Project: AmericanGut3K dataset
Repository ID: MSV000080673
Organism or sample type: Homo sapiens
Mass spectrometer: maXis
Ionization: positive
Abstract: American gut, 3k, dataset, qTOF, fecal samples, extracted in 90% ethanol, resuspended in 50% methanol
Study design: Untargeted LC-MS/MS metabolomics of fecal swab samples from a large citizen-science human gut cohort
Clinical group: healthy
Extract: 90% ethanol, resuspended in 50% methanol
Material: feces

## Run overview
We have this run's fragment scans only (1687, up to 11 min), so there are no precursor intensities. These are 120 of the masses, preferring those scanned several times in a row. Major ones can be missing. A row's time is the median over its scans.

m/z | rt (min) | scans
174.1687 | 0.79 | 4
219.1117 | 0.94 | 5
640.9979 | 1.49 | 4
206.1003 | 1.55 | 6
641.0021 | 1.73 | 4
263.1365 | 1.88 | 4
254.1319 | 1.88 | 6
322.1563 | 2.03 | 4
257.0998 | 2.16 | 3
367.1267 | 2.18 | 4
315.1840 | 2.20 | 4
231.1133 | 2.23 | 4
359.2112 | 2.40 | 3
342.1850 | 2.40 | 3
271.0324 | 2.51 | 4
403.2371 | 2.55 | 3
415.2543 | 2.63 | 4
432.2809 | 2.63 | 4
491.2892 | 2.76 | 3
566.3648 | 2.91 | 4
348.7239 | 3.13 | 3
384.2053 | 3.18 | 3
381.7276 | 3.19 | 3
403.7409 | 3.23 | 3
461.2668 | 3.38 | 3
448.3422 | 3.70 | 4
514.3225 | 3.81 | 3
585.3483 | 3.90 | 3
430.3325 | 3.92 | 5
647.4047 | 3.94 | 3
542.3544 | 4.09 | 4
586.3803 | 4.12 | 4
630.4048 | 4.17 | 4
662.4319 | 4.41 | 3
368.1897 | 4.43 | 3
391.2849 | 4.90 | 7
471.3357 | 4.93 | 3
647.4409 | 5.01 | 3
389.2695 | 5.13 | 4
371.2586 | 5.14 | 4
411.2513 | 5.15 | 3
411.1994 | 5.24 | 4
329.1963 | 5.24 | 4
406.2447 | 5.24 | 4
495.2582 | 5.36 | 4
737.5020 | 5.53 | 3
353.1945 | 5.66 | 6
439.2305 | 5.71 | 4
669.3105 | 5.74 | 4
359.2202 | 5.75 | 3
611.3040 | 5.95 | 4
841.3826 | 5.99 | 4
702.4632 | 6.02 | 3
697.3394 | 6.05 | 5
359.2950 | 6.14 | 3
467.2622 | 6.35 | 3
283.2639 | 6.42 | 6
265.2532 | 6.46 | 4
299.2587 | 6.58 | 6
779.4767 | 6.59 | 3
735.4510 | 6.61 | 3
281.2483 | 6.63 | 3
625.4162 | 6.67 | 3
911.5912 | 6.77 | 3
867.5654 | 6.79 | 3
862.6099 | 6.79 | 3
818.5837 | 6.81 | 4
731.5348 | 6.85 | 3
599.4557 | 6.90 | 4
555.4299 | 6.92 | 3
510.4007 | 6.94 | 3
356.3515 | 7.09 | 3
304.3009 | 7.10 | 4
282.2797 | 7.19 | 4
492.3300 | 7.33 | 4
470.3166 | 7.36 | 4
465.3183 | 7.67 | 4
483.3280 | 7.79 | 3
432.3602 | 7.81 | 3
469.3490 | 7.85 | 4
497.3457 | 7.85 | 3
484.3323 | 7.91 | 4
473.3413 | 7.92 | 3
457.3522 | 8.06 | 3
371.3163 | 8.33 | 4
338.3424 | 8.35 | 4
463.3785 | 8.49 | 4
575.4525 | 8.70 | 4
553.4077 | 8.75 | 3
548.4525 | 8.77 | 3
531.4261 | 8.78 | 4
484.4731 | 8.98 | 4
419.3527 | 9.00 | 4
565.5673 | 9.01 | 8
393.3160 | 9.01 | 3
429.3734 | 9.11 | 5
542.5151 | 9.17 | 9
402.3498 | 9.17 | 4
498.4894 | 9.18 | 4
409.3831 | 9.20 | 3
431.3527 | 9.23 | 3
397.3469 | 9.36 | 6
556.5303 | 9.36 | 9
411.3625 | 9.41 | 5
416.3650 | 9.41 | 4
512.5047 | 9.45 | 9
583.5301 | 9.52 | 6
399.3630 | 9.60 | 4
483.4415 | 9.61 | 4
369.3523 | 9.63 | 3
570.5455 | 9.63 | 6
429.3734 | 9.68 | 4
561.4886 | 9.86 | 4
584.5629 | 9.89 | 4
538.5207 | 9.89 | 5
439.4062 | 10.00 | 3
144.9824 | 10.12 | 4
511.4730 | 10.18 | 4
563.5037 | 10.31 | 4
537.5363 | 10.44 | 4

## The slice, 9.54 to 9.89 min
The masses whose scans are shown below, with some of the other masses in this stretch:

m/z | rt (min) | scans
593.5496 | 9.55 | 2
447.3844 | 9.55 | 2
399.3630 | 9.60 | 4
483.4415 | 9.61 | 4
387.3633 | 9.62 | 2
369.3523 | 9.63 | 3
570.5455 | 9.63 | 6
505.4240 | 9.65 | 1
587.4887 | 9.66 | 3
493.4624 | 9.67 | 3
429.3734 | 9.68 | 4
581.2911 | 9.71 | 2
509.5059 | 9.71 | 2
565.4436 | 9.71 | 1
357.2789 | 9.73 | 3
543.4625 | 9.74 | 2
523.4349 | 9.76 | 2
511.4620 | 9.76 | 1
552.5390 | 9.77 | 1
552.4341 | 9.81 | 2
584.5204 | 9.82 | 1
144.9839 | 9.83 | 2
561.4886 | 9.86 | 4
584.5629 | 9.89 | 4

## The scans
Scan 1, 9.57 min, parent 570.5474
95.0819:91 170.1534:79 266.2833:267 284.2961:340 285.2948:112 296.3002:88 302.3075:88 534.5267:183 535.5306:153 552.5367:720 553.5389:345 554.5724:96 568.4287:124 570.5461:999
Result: Likely the lipid Cer 35:0;O3 (C35H71NO4, [M+H]+).

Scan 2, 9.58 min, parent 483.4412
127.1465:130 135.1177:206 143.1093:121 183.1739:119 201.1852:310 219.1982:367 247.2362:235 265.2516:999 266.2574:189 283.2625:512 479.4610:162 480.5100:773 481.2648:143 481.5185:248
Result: Tentative composition C30H59O4+.

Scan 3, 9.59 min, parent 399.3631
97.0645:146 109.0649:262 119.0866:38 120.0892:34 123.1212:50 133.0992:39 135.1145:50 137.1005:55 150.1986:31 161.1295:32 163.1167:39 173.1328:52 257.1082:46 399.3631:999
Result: Ion C28H47O+, likely [M+H]+ of C28H46O; structure open. Class: Steroids and steroid derivatives.
Candidates for C28H46O [M+H]+, with the chance of each: 0.19 CCC(C)CCCC(C)C1CCC2C3CCC4=CC(=O)CCC4(C)C3CCC12C; 0.07 CC(C)CCCC(C)C1CCC2C3CC(C)C4=CC(=O)CCC4(C)C3CCC12C; 0.06 Dihydrotachysterol, CC1CCC(O)CC1=CC=C1CCCC2(C)C1CCC2C(C)C=CC(C)C(C)C; 0.06 CC(C)CCCC(C)C1CCC2C3C(C)CC4=CC(=O)CCC4(C)C3CCC12C; 0.04 campest-4-en-3-one, CC(C)C(C)CCC(C)C1CCC2C3CCC4=CC(=O)CCC4(C)C3CCC12C; 0.58 not listed
Fragment ions: 97.0645 = C6H9O+; 109.0649 = C7H9O+; 119.0866 = C9H11+; 173.1328 = C13H17+; 399.3631 = C28H47O+ (precursor)

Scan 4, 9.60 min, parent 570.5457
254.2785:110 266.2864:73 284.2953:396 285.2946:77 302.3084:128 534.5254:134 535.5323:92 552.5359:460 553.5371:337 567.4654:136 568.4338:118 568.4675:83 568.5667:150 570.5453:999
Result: Ion C35H72NO4+, likely [M+H]+ of C35H71NO4; structure open.

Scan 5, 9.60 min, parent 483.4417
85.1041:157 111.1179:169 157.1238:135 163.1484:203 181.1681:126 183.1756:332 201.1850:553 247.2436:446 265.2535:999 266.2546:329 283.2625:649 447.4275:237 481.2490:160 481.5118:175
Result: The ion is C30H59O4+.

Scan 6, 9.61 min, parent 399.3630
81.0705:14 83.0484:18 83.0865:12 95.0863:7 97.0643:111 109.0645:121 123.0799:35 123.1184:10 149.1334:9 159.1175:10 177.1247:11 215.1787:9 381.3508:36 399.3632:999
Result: [M+H]+ of C28H46O; best candidate, uncertain: campest-4-en-3-one, CC(C)C(C)CCC(C)C1CCC2C3CCC4=CC(=O)CCC4(C)C3CCC12C. Class: Steroids and steroid derivatives.
Candidates for C28H46O [M+H]+, with the chance of each: 0.67 campest-4-en-3-one, CC(C)C(C)CCC(C)C1CCC2C3CCC4=CC(=O)CCC4(C)C3CCC12C; 0.03 CCC(C)CCCC(C)C1CCC2C3CCC4=CC(=O)CCC4(C)C3CCC12C; 0.30 not listed
Fragment ions: 81.0705 = C6H9+; 83.0484 = C5H7O+; 83.0865 = C6H11+; 95.0863 = C7H11+; 97.0643 = C6H9O+; 109.0645 = C7H9O+; 123.0799 = C8H11O+; 149.1334 = C11H17+; 159.1175 = C12H15+; 381.3508 = C28H45+ (H2O lost); 399.3632 = C28H47O+ (precursor)

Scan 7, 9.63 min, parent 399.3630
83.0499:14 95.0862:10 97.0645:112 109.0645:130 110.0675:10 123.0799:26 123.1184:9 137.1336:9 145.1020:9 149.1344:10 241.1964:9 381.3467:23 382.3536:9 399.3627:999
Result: [M+H]+ of C28H46O; best candidate, uncertain: campest-4-en-3-one, CC(C)C(C)CCC(C)C1CCC2C3CCC4=CC(=O)CCC4(C)C3CCC12C.
Candidates for C28H46O [M+H]+, with the chance of each: 0.68 campest-4-en-3-one, CC(C)C(C)CCC(C)C1CCC2C3CCC4=CC(=O)CCC4(C)C3CCC12C; 0.03 CCC(C)CCCC(C)C1CCC2C3CCC4=CC(=O)CCC4(C)C3CCC12C; 0.29 not listed
Fragment ions: 83.0499 = C5H7O+; 95.0862 = C7H11+; 97.0645 = C6H9O+; 109.0645 = C7H9O+; 123.0799 = C8H11O+; 137.1336 = C10H17+; 145.1020 = C11H13+; 241.1964 = C18H25+; 399.3627 = C28H47O+ (precursor)

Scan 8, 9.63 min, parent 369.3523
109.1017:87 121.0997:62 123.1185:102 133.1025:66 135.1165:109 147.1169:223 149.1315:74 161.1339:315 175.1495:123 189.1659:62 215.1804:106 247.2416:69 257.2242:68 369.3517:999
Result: The ion is C27H45+. This scan alone may not settle the call.

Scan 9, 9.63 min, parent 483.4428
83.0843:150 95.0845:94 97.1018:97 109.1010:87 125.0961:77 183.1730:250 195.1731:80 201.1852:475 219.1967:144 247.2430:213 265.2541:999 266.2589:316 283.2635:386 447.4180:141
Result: The ion is C30H59O4+.

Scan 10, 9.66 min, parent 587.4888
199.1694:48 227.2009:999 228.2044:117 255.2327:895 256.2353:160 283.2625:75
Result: Tentative composition C34H67O7+.
Fragment ions: 199.1694 = C12H23O2+; 227.2009 = C14H27O2+; 255.2327 = C16H31O2+

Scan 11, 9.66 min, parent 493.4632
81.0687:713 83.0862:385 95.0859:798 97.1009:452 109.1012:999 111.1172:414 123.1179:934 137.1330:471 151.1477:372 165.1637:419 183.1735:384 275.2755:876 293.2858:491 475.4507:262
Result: Fragments with one fitting formula: 165.1637 C12H21+, 137.1330 C10H17+, 111.1172 C8H15+, 109.1012 C8H13+, 97.1009 C7H13+, 95.0859 C7H11+, 83.0862 C6H11+.

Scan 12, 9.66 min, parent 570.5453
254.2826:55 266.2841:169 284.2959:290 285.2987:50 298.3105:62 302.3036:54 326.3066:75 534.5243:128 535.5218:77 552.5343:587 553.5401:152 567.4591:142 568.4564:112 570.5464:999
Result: Ion C35H72NO4+, likely [M+H]+ of C35H71NO4; structure open. This scan alone may not settle the call.
Fragment ions: 266.2841 = C18H36N+; 284.2959 = C18H38NO+; 298.3105 = C19H40NO+; 326.3066 = C20H40NO2+; 534.5243 = C35H68NO2+ (2 H2O lost); 552.5343 = C35H70NO3+ (H2O lost); 570.5464 = C35H72NO4+ (precursor)

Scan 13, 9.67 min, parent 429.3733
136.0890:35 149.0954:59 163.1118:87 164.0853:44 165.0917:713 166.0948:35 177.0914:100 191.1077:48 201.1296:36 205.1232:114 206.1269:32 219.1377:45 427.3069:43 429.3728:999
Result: Ion C29H49O2+, likely [M+H]+ of C29H48O2; structure open. Class: Prenol lipids.
Fragment ions: 149.0954 = C10H13O+; 163.1118 = C11H15O+; 165.0917 = C10H13O2+; 177.0914 = C11H13O2+; 191.1077 = C12H15O2+; 205.1232 = C13H17O2+; 219.1377 = C14H19O2+; 429.3728 = C29H49O2+ (precursor)

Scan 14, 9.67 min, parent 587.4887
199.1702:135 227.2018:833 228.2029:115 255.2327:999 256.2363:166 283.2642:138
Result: Tentative composition C34H67O7+.
Fragment ions: 199.1702 = C12H23O2+; 227.2018 = C14H27O2+; 255.2327 = C16H31O2+; 283.2642 = C18H35O2+

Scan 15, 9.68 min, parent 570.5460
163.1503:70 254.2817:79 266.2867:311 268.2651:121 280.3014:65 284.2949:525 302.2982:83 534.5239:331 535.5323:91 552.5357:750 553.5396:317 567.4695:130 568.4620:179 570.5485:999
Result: A weak lead: Cer 35:0;O3, C35H71NO4, [M+H]+.
Fragment ions: 284.2949 = C18H38NO+; 302.2982 = C22H38+•; 534.5239 = C35H68NO2+ (2 H2O lost); 552.5357 = C35H70NO3+ (H2O lost); 570.5485 = C35H72NO4+ (precursor)

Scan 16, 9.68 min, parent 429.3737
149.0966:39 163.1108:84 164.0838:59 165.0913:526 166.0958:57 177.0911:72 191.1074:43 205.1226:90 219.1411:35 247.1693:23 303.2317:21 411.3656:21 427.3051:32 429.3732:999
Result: Ion C29H49O2+, likely [M+H]+ of C29H48O2; structure open.
Fragment ions: 149.0966 = C10H13O+; 164.0838 = C10H12O2+•; 165.0913 = C10H13O2+; 177.0911 = C11H13O2+; 191.1074 = C12H15O2+; 205.1226 = C13H17O2+; 247.1693 = C16H23O2+; 429.3732 = C29H49O2+ (precursor)

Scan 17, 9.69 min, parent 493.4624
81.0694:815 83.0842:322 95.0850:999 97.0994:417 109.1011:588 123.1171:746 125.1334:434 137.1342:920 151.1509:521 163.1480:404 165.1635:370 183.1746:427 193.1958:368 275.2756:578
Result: Tentative composition C32H61O3+.

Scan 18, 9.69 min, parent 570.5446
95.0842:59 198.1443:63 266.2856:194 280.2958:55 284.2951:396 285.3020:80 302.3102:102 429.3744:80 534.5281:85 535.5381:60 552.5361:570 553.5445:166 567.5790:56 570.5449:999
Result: Ion C35H72NO4+, likely [M+H]+ of C35H71NO4; structure open. This scan alone may not settle the call.
Fragment ions: 266.2856 = C18H36N+; 284.2951 = C18H38NO+; 552.5361 = C35H70NO3+ (H2O lost); 570.5449 = C35H72NO4+ (precursor)

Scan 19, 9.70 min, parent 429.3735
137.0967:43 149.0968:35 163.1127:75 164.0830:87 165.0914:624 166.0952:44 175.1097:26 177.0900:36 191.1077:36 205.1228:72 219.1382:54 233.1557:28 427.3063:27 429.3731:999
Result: Ion C29H49O2+, likely [M+H]+ of C29H48O2; structure open.
Fragment ions: 137.0967 = C9H13O+; 149.0968 = C10H13O+; 163.1127 = C11H15O+; 164.0830 = C10H12O2+•; 165.0914 = C10H13O2+; 191.1077 = C12H15O2+; 205.1228 = C13H17O2+; 219.1382 = C14H19O2+; 429.3731 = C29H49O2+ (precursor)

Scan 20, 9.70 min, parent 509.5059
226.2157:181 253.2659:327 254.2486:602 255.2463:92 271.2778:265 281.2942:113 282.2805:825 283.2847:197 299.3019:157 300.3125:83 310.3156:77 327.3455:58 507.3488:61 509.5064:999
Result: Tentative composition C32H65N2O2+. This scan alone may not settle the call.
Candidates for C32H64N2O2 [M+H]+, with the chance of each: 0.09 N-[2-(tetradecanoylamino)ethyl]hexadecanamide, CCCCCCCCCCCCCCCC(=O)NCCNC(=O)CCCCCCCCCCCCC; 0.03 N-[4-(tetradecanoylamino)butyl]tetradecanamide, CCCCCCCCCCCCCC(=O)NCCCCNC(=O)CCCCCCCCCCCCC; 0.88 not listed
Fragment ions: 254.2486 = C16H32NO+; 282.2805 = C18H36NO+; 509.5064 = C32H65N2O2+ (precursor)

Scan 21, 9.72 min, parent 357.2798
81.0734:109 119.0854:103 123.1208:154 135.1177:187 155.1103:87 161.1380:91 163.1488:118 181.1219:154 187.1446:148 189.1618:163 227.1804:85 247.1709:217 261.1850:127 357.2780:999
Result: Tentative composition C24H37O2+.

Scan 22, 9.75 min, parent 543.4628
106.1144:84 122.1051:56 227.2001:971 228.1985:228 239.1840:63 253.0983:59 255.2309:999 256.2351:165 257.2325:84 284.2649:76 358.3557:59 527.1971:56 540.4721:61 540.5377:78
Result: Tentative composition C32H63O6+. This scan alone may not settle the call.

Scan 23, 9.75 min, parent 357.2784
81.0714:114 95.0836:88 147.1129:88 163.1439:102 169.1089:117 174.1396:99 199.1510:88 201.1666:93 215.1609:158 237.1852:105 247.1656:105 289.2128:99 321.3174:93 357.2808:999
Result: Tentative composition C24H37O2+. This scan alone may not settle the call.

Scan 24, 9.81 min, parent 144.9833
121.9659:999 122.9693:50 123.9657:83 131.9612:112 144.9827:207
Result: Reads as inorganic or metal-containing ion.

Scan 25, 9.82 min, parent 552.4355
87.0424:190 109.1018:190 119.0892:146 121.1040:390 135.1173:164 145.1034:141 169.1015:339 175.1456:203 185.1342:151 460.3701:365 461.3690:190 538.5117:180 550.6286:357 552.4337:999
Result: Fragments with one fitting formula: 169.1015 C13H13+, 135.1173 C10H15+, 109.1018 C8H13+.

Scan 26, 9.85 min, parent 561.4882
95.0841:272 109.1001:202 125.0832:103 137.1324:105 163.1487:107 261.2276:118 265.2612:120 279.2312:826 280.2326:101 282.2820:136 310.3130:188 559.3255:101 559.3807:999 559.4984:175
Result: Tentative composition C36H65O4+.

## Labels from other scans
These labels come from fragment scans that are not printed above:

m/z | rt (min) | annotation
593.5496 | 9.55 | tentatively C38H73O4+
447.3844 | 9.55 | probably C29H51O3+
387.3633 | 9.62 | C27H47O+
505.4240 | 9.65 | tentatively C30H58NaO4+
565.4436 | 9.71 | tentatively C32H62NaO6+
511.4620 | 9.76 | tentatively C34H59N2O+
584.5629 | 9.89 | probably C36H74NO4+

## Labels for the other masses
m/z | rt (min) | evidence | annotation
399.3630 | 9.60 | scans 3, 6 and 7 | tentatively campest-4-en-3-one, C28H46O [M+H]+
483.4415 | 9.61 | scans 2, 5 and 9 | tentatively C30H59O4+
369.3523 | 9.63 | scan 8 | probably C27H45+
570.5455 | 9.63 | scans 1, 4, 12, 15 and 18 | likely Cer 35:0;O3, C35H71NO4 [M+H]+
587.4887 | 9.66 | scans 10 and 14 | tentatively C34H67O7+
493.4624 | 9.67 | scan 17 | tentatively C32H61O3+
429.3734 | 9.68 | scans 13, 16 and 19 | probably C29H48O2 [M+H]+
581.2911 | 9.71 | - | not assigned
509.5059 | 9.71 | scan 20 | tentatively C32H65N2O2+
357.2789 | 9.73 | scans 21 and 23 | tentatively C24H37O2+
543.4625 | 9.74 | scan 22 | tentatively C32H63O6+
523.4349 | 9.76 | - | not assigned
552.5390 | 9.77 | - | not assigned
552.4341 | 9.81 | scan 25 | not assigned
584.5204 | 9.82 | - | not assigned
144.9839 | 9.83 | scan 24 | probably an inorganic or metal-containing ion
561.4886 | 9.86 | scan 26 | tentatively C36H65O4+